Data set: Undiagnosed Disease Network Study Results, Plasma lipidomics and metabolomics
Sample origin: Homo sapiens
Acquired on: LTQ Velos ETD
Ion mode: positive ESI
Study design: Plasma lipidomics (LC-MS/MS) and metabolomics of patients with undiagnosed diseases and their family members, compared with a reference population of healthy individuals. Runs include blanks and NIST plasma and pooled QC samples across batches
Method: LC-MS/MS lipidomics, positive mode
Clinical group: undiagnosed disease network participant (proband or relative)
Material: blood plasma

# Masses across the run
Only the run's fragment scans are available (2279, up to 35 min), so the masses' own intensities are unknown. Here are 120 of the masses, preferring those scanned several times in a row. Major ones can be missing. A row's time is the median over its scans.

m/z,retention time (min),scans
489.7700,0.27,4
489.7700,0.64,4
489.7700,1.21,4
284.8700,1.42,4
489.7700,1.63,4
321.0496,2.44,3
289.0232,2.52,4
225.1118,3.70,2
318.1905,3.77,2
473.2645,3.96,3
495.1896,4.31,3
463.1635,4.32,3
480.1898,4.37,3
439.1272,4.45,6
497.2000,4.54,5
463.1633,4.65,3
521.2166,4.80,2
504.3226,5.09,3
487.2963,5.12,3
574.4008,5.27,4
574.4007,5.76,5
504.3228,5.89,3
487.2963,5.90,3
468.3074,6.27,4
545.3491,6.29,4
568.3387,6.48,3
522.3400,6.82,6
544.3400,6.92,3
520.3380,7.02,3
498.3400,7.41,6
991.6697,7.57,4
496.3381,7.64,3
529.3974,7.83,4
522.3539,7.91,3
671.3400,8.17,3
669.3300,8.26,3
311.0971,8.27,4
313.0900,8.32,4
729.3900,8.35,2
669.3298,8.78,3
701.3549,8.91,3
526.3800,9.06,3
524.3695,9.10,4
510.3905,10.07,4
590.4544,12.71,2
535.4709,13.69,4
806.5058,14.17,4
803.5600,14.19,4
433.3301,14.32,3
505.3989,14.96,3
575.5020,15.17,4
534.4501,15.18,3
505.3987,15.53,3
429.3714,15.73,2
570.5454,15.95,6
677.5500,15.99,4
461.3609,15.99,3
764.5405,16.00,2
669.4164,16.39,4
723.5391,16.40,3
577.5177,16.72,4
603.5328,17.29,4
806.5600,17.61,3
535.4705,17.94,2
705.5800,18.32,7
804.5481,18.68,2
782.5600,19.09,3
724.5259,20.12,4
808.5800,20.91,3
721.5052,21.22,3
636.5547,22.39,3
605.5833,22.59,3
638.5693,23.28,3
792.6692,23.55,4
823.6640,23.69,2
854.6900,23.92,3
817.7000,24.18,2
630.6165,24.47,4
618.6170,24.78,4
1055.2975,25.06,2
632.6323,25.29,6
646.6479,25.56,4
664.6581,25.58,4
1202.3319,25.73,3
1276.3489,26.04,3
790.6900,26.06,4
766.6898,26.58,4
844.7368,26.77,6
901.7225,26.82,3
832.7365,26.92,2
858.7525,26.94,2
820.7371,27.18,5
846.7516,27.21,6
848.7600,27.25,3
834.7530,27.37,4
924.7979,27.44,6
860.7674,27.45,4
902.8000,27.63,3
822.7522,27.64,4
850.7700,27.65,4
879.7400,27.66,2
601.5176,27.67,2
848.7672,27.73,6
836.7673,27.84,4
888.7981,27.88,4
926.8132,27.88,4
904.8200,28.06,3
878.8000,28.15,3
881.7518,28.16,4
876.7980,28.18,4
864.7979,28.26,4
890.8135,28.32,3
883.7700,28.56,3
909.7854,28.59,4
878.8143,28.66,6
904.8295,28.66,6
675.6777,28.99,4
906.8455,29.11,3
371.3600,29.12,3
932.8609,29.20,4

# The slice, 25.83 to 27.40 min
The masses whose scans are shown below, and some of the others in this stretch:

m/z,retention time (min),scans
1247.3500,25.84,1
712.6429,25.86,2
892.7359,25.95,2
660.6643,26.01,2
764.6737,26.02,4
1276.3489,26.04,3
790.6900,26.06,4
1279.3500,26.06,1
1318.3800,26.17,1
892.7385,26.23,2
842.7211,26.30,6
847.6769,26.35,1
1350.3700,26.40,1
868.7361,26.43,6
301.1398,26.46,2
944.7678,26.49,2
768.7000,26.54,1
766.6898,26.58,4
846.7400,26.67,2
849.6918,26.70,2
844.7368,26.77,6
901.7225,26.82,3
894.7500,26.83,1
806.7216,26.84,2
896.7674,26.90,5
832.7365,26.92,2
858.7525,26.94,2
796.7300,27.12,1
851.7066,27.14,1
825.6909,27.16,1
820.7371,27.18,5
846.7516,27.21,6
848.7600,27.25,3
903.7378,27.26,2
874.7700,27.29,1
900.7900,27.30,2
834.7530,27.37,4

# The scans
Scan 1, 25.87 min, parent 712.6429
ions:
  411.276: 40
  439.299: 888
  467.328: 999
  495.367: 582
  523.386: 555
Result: The ion is C43H86NO6+. A better scan would help confirm this. Some main peaks are unassigned, so the spectrum may be mixed.

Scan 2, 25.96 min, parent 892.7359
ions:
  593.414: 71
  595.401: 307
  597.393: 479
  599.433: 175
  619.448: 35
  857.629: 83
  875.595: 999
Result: The ion is C57H98NO6+. A better scan would help confirm this. Some main peaks are unassigned, so the spectrum may be mixed.

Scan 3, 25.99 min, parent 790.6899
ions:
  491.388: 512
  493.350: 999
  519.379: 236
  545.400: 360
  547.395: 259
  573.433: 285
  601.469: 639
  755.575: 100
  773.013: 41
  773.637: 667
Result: Tentative composition C49H92NO6+.

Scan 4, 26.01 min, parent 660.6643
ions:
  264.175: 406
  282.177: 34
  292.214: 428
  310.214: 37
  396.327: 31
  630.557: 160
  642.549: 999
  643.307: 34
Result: The ion is C44H86NO2+. A better scan would help confirm this. Some main peaks are unassigned, so the spectrum may be mixed.

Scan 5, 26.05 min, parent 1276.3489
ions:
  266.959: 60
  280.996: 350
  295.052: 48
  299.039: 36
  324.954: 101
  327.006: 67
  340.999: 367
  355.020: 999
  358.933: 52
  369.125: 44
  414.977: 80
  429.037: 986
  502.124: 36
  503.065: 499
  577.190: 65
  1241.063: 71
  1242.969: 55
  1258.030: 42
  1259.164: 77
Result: Reads as siloxane background ion. A better scan would help confirm this. Confidence 0.93.

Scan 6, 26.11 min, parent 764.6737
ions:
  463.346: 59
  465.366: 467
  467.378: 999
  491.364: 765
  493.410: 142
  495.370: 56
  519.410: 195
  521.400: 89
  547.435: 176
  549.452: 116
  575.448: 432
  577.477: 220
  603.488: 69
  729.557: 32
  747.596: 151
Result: The ion is C47H90NO6+. A better scan would help confirm this. Some main peaks are unassigned, so the spectrum may be mixed.

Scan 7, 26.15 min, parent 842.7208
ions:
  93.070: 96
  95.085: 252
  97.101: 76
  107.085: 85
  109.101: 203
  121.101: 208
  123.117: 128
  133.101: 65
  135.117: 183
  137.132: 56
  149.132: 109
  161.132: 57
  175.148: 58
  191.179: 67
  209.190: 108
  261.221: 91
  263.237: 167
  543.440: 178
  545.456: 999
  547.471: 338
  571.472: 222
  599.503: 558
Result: triacylglycerol; TG 50:5; C53H92O6; [M+NH4]+.

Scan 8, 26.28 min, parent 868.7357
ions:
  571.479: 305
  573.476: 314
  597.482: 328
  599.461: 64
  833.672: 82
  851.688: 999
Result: The ion is C55H98NO6+. A better scan would help confirm this.

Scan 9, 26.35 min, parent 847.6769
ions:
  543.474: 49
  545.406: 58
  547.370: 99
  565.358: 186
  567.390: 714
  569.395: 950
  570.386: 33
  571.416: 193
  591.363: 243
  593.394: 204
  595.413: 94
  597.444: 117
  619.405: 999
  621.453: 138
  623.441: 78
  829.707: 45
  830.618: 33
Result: This mass peaks at the same time as that of scan 7, and together they fit one molecule, C53H92O6, as [M+NH4]+ there and [M+Na]+ here. From this scan alone: Tentative composition C55H91O6+. A better scan would help confirm this. Some main peaks are unassigned, so the spectrum may be mixed.

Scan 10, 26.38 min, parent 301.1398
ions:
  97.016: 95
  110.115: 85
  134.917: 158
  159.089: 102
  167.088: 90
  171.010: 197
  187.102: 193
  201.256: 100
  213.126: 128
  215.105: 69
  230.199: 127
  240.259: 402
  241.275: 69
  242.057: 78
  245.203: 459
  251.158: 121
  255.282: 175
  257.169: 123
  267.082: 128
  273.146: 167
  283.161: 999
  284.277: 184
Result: Precursor loses CO to 273.146. The ion is C16H22NaO4+. Another ion of the same compound would help confirm this.

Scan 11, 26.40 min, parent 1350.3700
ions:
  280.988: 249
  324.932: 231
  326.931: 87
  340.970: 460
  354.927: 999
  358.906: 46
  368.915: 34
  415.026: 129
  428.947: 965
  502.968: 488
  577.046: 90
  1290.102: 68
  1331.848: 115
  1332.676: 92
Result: Reads as siloxane background ion. A better scan would help confirm this. Confidence 0.93.

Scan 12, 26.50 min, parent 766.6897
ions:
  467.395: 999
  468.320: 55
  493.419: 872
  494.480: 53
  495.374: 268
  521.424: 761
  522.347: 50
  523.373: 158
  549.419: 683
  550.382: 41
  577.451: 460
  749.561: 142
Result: The ion is C47H92NO6+. Some main peaks are unassigned, so the spectrum may be mixed.

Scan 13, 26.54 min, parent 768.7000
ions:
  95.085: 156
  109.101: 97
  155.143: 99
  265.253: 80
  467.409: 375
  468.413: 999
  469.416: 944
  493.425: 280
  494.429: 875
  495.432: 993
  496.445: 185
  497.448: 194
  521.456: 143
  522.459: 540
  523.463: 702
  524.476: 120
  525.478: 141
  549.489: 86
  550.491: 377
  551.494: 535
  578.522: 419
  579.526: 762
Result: By mass alone: 155.143 C10H19O+, 109.101 C8H13+, 95.085 C7H11+. Formula: undetermined. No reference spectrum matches.

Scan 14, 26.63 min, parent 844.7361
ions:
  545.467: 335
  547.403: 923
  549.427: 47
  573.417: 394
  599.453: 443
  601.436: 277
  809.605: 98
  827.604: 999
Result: The ion is C53H98NO6+. A better scan would help confirm this. Some main peaks are unassigned, so the spectrum may be mixed.

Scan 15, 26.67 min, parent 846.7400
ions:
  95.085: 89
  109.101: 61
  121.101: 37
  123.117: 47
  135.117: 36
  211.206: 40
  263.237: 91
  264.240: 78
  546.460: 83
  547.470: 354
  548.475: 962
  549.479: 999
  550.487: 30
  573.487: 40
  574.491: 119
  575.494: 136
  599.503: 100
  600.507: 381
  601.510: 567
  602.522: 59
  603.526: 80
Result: By mass alone: 109.101 C8H13+, 95.085 C7H11+. Formula: undetermined. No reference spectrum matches.

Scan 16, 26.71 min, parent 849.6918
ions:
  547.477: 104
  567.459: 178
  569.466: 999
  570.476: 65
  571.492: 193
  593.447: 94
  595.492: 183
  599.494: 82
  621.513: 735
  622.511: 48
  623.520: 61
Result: The ion is C53H94NaO6+. A better scan would help confirm this.

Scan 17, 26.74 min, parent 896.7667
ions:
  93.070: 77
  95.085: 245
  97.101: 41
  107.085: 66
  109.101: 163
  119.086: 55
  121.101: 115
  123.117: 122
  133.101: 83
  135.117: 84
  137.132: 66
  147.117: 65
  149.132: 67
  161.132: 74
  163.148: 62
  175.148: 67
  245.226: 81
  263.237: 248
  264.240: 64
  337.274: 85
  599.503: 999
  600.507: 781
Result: [M+NH4]+ of TG 54:6, C57H98O6 (rule-based lipid annotation).

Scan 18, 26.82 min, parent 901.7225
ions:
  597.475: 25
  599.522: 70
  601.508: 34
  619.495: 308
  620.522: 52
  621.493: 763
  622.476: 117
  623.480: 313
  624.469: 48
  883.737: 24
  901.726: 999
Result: Appears at about the same time as scan 17, and the two masses fit one molecule, C57H98O6, as [M+NH4]+ there and [M+Na]+ here. The ion is then C57H98NaO6+.

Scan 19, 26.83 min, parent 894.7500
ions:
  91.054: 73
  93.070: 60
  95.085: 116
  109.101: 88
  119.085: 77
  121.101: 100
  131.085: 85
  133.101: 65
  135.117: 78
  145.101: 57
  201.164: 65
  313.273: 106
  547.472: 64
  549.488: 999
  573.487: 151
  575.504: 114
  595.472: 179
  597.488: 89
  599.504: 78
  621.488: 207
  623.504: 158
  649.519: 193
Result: Level 3: TG 54:7 | C57H96O6 | [M+NH4]+.

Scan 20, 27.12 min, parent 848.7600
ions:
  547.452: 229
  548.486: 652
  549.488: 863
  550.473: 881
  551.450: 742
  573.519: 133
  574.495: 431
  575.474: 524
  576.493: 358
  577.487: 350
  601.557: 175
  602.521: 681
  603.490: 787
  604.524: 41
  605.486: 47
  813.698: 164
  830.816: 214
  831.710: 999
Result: Tentative composition C53H100NO6+. What was isolated is the M+2 isotope of that ion.

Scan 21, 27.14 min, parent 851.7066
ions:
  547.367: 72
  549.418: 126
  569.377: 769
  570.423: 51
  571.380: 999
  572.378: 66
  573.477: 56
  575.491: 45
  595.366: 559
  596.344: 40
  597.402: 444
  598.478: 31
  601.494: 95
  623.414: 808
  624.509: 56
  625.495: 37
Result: The ion is C53H96NaO6+. A better scan would help confirm this.

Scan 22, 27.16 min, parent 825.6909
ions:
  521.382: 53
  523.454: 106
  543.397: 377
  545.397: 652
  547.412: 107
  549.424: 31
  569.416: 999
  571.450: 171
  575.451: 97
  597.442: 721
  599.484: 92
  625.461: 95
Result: Tentative composition C51H94NaO6+. A better scan would help confirm this.

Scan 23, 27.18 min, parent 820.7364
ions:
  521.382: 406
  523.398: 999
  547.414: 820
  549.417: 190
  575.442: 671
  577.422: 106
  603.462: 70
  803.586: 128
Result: Tentative composition C51H98NO6+.

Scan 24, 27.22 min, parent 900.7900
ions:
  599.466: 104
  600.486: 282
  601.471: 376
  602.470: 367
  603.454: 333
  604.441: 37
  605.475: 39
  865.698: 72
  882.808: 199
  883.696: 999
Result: Tentative composition C57H104NO6+. What was isolated is the M+2 isotope of that ion.

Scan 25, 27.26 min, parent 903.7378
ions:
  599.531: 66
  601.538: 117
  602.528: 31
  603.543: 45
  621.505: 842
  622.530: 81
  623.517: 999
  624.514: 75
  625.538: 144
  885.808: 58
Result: The ion is C57H100NaO6+. Confidence 0.97. Likely class: Glycerolipids. Another ion of the same compound would help confirm this.

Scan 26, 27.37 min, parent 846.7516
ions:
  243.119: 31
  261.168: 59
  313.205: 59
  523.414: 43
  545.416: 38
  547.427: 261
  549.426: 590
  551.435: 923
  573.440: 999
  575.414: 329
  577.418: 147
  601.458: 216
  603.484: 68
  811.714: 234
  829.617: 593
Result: The ion is C53H100NO6+. A better scan would help confirm this. Some main peaks are unassigned, so the spectrum may be mixed.

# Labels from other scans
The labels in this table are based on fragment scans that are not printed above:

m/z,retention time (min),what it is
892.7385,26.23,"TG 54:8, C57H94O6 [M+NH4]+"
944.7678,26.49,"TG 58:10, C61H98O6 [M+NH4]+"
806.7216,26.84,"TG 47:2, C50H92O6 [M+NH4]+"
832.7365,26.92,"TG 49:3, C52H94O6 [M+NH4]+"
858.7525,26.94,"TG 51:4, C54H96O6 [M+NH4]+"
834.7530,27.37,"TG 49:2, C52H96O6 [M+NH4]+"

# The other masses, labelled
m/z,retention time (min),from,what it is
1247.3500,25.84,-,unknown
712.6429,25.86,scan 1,probably C43H86NO6+ (the spectrum may be mixed)
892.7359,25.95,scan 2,probably C57H98NO6+ (the spectrum may be mixed)
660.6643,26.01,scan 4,probably C44H86NO2+ (the spectrum may be mixed)
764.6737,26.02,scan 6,probably C47H90NO6+ (the spectrum may be mixed)
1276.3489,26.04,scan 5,probably a siloxane background ion
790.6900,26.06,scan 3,tentatively C49H92NO6+
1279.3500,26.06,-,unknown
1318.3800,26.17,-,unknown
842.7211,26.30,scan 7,"TG 50:5, C53H92O6 [M+NH4]+"
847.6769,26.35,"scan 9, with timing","tentatively C55H91O6+ (the spectrum may be mixed), though it may just be [M+Na]+ of the molecule that gives 842.7211 (TG 50:5)"
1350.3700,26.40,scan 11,probably a siloxane background ion
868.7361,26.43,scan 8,probably C55H98NO6+
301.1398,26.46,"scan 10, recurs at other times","probably C16H22NaO4+ (perhaps background, or a peak's tail)"
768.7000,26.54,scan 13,unknown
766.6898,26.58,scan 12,probably C47H92NO6+ (the spectrum may be mixed)
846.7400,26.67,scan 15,unknown
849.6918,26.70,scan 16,probably C53H94NaO6+
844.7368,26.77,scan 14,probably C53H98NO6+ (the spectrum may be mixed)
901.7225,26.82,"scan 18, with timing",probably [M+Na]+ of the molecule that gives 896.7674 (TG 54:6)
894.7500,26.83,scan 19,"TG 54:7, C57H96O6 [M+NH4]+"
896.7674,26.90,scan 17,"TG 54:6, C57H98O6 [M+NH4]+"
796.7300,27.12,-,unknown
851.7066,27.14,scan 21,probably C53H96NaO6+
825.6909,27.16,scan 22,tentatively C51H94NaO6+
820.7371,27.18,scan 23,tentatively C51H98NO6+
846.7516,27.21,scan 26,probably C53H100NO6+ (the spectrum may be mixed)
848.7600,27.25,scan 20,perhaps an isotope peak of C53H100NO6+
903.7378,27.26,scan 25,probably C57H100NaO6+
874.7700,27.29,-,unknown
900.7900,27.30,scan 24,perhaps an isotope peak of C57H104NO6+

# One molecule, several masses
- At 26.90 min, 2 masses probably come from one molecule, TG 54:6 (C57H98O6): 896.7674 [M+NH4]+ and 901.7225 [M+Na]+.